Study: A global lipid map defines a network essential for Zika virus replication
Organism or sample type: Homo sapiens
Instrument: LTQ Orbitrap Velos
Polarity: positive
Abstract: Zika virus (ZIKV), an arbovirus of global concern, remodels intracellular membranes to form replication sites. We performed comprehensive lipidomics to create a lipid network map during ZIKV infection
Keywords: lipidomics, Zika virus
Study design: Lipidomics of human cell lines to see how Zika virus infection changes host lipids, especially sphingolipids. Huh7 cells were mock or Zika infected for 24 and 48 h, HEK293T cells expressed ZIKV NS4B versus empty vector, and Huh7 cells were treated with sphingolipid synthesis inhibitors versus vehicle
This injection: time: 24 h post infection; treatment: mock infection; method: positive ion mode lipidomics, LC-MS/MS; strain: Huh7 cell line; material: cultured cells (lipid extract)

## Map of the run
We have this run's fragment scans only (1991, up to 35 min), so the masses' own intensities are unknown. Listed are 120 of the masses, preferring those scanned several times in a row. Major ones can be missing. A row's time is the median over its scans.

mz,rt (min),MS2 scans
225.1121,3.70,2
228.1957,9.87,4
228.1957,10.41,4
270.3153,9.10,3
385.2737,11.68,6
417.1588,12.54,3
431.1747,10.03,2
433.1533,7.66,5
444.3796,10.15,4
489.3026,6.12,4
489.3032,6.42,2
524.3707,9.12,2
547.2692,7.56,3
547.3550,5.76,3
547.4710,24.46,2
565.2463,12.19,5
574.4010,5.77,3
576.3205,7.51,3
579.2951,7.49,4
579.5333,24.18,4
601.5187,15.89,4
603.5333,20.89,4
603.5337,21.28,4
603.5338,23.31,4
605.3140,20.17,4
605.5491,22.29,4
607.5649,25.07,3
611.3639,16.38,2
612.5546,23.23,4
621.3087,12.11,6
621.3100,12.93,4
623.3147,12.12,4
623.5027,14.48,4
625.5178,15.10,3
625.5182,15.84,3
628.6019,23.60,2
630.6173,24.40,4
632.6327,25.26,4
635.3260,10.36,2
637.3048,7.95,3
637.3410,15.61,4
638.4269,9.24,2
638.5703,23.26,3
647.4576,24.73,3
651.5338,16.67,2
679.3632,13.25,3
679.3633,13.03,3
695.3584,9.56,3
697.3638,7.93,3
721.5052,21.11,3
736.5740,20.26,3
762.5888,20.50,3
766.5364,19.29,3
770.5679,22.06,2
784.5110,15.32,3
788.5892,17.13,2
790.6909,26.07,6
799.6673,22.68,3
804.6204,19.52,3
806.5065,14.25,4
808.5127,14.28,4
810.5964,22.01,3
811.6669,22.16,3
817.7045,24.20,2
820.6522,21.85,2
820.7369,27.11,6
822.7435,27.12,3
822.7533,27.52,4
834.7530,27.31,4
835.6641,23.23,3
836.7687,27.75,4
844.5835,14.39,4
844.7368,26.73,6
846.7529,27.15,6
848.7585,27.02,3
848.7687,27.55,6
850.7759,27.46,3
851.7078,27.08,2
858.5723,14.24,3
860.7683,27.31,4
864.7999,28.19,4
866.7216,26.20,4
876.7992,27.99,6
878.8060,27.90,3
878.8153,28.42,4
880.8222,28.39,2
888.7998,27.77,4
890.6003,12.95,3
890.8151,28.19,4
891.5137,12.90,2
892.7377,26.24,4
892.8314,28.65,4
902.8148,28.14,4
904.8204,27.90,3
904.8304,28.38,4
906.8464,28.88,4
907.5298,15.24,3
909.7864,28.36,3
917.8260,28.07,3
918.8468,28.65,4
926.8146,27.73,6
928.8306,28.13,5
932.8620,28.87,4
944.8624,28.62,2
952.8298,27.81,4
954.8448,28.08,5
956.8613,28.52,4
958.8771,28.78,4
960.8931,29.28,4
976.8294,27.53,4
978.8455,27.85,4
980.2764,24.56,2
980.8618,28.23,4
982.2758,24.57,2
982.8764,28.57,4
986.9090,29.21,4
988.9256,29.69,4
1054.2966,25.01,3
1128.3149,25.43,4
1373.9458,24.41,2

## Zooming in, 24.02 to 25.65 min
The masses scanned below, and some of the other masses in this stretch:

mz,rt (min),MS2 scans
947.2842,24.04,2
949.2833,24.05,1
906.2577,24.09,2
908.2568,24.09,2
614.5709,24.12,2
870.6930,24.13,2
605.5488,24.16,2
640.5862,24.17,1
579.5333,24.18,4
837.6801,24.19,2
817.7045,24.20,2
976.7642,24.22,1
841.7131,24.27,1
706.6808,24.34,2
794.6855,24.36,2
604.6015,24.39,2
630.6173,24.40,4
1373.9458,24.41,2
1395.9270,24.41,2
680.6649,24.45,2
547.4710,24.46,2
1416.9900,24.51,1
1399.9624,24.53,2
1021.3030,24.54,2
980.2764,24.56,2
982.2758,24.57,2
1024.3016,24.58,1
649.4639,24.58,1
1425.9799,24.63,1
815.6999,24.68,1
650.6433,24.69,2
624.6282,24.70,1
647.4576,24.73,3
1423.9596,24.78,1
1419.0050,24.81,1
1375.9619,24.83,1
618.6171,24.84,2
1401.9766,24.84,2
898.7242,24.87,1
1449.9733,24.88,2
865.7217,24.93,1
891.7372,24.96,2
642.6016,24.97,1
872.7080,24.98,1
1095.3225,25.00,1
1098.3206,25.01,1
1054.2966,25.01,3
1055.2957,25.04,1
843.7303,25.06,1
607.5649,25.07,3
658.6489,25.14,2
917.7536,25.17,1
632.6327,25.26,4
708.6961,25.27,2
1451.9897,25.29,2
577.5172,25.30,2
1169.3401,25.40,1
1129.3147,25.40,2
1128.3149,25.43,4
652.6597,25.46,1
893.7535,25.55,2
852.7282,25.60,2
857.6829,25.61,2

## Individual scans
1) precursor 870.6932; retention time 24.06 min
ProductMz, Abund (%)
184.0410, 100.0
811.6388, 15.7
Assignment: Best ion formula, uncertain: C50H97NO8P+. This scan alone may not settle the call.

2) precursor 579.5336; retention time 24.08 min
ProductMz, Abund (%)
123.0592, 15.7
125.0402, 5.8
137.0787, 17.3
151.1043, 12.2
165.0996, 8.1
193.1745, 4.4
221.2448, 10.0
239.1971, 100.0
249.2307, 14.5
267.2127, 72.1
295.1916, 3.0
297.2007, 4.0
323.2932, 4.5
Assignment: Ion formula C37H71O4+; adduct and structure open. This scan alone may not settle the call.

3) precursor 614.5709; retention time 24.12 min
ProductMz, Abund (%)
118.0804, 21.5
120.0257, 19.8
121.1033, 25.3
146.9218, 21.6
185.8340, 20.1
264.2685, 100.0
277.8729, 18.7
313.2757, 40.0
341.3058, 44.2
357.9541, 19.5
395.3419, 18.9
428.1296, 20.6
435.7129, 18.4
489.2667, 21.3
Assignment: Ion formula C37H76NO5+; adduct and structure open.

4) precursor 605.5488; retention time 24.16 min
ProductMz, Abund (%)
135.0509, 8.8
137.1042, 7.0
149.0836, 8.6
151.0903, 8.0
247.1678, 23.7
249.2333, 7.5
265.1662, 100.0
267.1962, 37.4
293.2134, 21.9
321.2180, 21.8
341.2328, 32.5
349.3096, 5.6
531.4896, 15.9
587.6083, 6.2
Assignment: Ion formula C39H73O4+; adduct and structure open. This scan alone may not settle the call.

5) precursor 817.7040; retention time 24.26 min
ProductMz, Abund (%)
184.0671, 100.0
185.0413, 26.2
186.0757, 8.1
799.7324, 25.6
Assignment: Best ion formula, uncertain: C47H96N2O6P+. The selected precursor is its M+2 isotope peak.

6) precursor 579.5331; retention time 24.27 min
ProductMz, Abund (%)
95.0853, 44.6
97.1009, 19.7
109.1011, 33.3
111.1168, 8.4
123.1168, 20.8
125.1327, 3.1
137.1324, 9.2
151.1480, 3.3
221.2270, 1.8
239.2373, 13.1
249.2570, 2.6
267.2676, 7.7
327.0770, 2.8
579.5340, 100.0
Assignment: Best ion formula, uncertain: C37H71O4+.

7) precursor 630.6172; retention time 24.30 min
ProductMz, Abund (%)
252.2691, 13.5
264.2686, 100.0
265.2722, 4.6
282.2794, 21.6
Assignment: Fragments are those of a ceramide. Mass fits Cer 18:1;O2/24:1, C42H81NO3, as [M+H-H2O]+.

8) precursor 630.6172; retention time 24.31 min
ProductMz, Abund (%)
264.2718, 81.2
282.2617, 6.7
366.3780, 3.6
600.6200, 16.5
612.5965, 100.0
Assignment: Best ion formula, uncertain: C42H80NO2+. This ion alone may not settle the call. Much of the strong signal is not assigned to this ion.

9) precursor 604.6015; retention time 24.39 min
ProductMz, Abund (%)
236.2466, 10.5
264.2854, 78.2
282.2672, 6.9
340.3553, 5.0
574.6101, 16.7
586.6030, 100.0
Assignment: Likely inorganic or metal-containing ion. Confidence 0.80.

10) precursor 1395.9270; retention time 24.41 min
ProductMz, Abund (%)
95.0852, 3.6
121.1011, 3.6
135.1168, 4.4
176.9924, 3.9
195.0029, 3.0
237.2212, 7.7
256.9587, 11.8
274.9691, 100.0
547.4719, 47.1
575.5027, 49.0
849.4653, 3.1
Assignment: Ion C75H138NaO17P2+, likely [M+Na]+ of C75H138O17P2; structure open. Confidence 0.82. Class: Glycerophospholipids.

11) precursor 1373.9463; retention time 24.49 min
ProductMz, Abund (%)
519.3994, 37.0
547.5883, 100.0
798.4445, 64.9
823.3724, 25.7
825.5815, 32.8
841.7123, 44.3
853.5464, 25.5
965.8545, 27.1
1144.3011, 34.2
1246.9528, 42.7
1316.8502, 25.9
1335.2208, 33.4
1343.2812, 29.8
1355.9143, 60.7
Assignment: Appears at about the same time as scan 10, and the two masses fit one molecule, C75H138O17P2, as [M+Na]+ there and [M+H]+ here. The ion is then C75H139O17P2+.

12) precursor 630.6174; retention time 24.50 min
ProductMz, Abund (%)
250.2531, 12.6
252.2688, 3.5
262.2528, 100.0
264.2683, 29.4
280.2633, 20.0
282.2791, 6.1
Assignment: Fragments: 282.2791 C18H36NO+, 280.2633 C18H34NO+, 264.2683 C18H34N+, 262.2528 C18H32N+, 250.2531 C17H32N+. Tentatively the lipid Cer 42:2;O2 (C42H81NO3, [M+H-H2O]+). Confidence 0.65.

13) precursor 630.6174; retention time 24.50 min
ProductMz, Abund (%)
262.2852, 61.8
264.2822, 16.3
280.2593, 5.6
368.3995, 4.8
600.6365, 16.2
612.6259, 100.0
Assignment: Ion formula C42H80NO2+; adduct and structure open. This scan alone may not settle the call. Much of the strong signal is not assigned to this ion.

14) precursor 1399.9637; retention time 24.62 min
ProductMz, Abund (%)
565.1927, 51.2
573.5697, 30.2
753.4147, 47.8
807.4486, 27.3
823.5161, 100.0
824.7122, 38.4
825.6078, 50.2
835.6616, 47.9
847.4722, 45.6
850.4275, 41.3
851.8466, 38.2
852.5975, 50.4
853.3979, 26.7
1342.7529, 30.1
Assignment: Best ion formula, uncertain: C77H141O17P2+. This ion alone may not settle the call. Much of the strong signal is not assigned to this ion.

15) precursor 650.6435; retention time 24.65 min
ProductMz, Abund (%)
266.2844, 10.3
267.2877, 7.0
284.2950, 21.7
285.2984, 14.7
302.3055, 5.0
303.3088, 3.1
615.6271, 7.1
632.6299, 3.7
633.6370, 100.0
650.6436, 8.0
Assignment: Ion formula C42H84NO3+; adduct and structure open.

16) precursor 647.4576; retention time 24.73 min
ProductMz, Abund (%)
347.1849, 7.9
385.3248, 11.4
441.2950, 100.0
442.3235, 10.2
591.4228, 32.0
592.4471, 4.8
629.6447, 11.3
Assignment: Ion formula C42H64O3P+; adduct and structure open. This scan alone may not settle the call.

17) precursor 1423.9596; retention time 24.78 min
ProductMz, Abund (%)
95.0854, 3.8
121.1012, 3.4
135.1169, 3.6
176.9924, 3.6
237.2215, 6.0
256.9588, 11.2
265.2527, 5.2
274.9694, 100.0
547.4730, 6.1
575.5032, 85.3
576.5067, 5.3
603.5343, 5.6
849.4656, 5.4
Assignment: Tentatively the lipid CL 68:4 (C77H142O17P2, [M+Na]+). Confidence 0.53.

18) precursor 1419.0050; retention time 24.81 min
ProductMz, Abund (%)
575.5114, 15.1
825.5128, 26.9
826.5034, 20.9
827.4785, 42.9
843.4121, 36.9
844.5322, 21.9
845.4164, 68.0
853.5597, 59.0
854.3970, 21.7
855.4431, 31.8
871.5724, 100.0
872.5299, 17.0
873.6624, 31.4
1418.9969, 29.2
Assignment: Appears at about the same time as scan 17, and together they fit one molecule, C77H142O17P2, as [M+Na]+ there and [M+NH4]+ here. The ion is then C77H146NO17P2+.

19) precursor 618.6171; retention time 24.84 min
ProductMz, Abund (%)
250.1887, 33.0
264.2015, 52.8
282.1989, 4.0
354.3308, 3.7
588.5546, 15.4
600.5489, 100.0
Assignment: Ion formula C41H80NO2+; adduct and structure open. This scan alone may not settle the call. Much of the strong signal is not assigned to this ion.

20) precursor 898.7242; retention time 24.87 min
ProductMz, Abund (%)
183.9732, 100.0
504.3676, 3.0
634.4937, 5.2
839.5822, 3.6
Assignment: Ion formula C52H101NO8P+; adduct and structure open. This scan alone may not settle the call. Much of the strong signal is not assigned to this ion.

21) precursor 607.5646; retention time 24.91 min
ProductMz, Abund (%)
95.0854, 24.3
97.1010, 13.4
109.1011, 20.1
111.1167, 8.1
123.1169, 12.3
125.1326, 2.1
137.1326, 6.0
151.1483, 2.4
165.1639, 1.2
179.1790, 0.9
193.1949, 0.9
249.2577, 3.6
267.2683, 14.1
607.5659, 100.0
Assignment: Peaks explained: 109.1011 C8H13+, 95.0854 C7H11+. Ion formula C39H75O4+; adduct and structure open. Confidence 1.00. Class: Glycerolipids.

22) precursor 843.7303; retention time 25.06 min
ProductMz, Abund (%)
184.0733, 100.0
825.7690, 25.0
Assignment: Level 3: SM 44:1;O2 | C49H99N2O6P | [M+H]+. Only the total of carbons and double bonds is known.

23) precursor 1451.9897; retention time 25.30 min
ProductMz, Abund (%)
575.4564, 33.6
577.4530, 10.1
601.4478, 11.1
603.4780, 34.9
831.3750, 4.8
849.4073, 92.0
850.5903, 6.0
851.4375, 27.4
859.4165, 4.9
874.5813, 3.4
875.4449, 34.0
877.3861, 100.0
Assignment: Best ion formula, uncertain: C79H146NaO17P2+. This scan alone may not settle the call. Much of the strong signal is not assigned to this ion.

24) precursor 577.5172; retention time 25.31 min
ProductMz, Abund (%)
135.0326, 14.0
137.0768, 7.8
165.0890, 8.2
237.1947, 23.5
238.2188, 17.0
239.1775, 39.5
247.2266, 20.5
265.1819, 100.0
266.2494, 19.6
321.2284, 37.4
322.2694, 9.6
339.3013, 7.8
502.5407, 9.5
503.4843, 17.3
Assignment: Ion formula C37H69O4+; adduct and structure open. This scan alone may not settle the call.

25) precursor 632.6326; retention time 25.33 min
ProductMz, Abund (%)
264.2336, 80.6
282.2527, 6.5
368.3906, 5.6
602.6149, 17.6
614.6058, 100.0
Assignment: Likely inorganic or metal-containing ion. Confidence 0.80.

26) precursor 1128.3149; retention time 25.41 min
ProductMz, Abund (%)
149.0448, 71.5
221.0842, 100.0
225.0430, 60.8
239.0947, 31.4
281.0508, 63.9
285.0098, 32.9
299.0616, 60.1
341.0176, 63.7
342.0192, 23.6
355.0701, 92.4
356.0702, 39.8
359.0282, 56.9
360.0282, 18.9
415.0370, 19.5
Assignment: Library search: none. No confident formula. By mass alone: 149.0448 C5H9O5+.

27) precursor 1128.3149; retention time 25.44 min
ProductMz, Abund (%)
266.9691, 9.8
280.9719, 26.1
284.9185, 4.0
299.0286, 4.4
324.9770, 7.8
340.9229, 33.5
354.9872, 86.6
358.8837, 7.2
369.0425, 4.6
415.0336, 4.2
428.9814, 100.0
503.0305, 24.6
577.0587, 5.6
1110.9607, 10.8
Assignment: Likely siloxane background ion. This scan alone may not settle the call. Confidence 0.93.

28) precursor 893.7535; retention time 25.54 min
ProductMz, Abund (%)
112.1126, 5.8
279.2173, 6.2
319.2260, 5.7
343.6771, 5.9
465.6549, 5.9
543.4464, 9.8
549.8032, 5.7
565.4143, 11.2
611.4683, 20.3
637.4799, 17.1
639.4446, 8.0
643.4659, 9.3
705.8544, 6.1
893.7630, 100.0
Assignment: Ion formula C53H101N2O8+; adduct and structure open. This ion alone may not settle the call.

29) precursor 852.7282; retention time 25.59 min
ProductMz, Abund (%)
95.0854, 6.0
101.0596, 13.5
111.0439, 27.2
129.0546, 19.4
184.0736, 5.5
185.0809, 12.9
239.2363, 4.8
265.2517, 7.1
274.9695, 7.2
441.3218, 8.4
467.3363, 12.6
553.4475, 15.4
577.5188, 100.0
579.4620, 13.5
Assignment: Best ion formula, uncertain: C51H98NO8+.

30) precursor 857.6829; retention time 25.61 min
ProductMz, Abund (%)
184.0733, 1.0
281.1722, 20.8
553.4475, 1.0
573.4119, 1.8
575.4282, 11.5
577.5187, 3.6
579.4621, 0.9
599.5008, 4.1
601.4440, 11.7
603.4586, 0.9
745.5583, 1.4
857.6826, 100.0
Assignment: Ion C51H94NaO8+, likely [M+Na]+ of C51H94O8; structure open. Confidence 0.97. Class: Glycerolipids.

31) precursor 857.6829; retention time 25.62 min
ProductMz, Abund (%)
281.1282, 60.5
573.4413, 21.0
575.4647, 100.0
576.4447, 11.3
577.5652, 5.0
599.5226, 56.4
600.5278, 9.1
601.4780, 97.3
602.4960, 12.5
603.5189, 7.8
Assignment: Ion C51H94NaO8+, likely [M+Na]+ of C51H94O8; structure open. Confidence 0.91. Class: Glycerolipids. This scan alone may not settle the call.

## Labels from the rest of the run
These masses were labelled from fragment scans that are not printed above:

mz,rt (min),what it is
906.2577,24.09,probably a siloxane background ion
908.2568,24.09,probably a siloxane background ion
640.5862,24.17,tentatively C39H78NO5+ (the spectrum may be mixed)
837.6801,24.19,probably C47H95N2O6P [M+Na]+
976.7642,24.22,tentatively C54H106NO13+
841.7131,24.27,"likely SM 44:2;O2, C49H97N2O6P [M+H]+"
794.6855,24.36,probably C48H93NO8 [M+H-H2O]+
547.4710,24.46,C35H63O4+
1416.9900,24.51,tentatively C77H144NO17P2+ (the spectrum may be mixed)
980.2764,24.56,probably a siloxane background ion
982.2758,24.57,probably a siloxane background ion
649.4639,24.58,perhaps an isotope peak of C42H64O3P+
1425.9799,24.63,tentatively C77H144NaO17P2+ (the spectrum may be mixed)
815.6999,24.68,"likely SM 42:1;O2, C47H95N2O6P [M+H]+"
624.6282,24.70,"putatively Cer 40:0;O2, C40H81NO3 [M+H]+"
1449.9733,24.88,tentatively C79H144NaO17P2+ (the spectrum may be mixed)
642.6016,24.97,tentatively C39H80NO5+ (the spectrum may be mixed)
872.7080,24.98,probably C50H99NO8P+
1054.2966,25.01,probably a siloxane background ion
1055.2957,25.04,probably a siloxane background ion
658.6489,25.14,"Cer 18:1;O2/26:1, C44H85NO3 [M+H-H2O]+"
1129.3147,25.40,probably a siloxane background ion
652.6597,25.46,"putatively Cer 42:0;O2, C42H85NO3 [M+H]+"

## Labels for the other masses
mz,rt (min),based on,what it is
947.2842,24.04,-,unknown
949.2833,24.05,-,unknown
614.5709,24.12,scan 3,probably C37H76NO5+
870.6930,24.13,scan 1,tentatively C50H97NO8P+
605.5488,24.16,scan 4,probably C39H73O4+
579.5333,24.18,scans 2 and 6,probably C37H71O4+
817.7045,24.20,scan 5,perhaps an isotope peak of C47H96N2O6P+
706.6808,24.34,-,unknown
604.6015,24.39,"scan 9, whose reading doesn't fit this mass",unknown
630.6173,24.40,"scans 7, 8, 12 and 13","Cer 18:1;O2/24:1, C42H81NO3 [M+H-H2O]+"
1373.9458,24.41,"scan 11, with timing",probably [M+H]+ of the molecule that gives 1395.9270 (C75H138O17P2)
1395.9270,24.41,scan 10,probably C75H138O17P2 [M+Na]+
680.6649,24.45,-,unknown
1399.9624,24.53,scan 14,tentatively C77H141O17P2+ (the spectrum may be mixed)
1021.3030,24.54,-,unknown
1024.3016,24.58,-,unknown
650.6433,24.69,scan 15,probably C42H84NO3+
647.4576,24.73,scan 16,probably C42H64O3P+
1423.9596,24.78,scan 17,"tentatively CL 68:4, C77H142O17P2 [M+Na]+"
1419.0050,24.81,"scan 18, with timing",probably [M+NH4]+ of the molecule that gives 1423.9596 (tentatively CL 68:4)
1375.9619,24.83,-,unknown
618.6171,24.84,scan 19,probably C41H80NO2+ (the spectrum may be mixed)
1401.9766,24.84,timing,probably [M+H]+ of the molecule that gives 1423.9596 (tentatively CL 68:4)
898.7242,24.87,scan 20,probably C52H101NO8P+ (the spectrum may be mixed)
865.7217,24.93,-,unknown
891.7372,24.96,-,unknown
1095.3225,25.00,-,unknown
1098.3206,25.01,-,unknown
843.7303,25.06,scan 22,"SM 44:1;O2, C49H99N2O6P [M+H]+"
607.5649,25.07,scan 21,C39H75O4+
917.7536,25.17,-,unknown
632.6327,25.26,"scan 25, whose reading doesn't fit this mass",unknown
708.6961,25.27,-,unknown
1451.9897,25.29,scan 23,tentatively C79H146NaO17P2+ (the spectrum may be mixed)
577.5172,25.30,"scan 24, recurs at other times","probably C37H69O4+ (perhaps background, or a peak's tail)"
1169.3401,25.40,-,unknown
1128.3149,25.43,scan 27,probably a siloxane background ion
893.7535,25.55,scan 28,probably C53H101N2O8+
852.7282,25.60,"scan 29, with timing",probably [M+NH4]+ of the molecule that gives 857.6829 (C51H94O8)
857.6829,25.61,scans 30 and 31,probably C51H94O8 [M+Na]+

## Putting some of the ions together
- At 24.41 min, 2 masses probably come from one molecule, C75H138O17P2: 1395.9270 [M+Na]+ and 1373.9458 [M+H]+.
- At 24.78 min, 3 masses probably come from one molecule, tentatively CL 68:4 (C77H142O17P2): 1423.9596 [M+Na]+, 1401.9766 [M+H]+ and 1419.0050 [M+NH4]+.
- At 25.61 min, 2 masses probably come from one molecule, C51H94O8: 857.6829 [M+Na]+ and 852.7282 [M+NH4]+.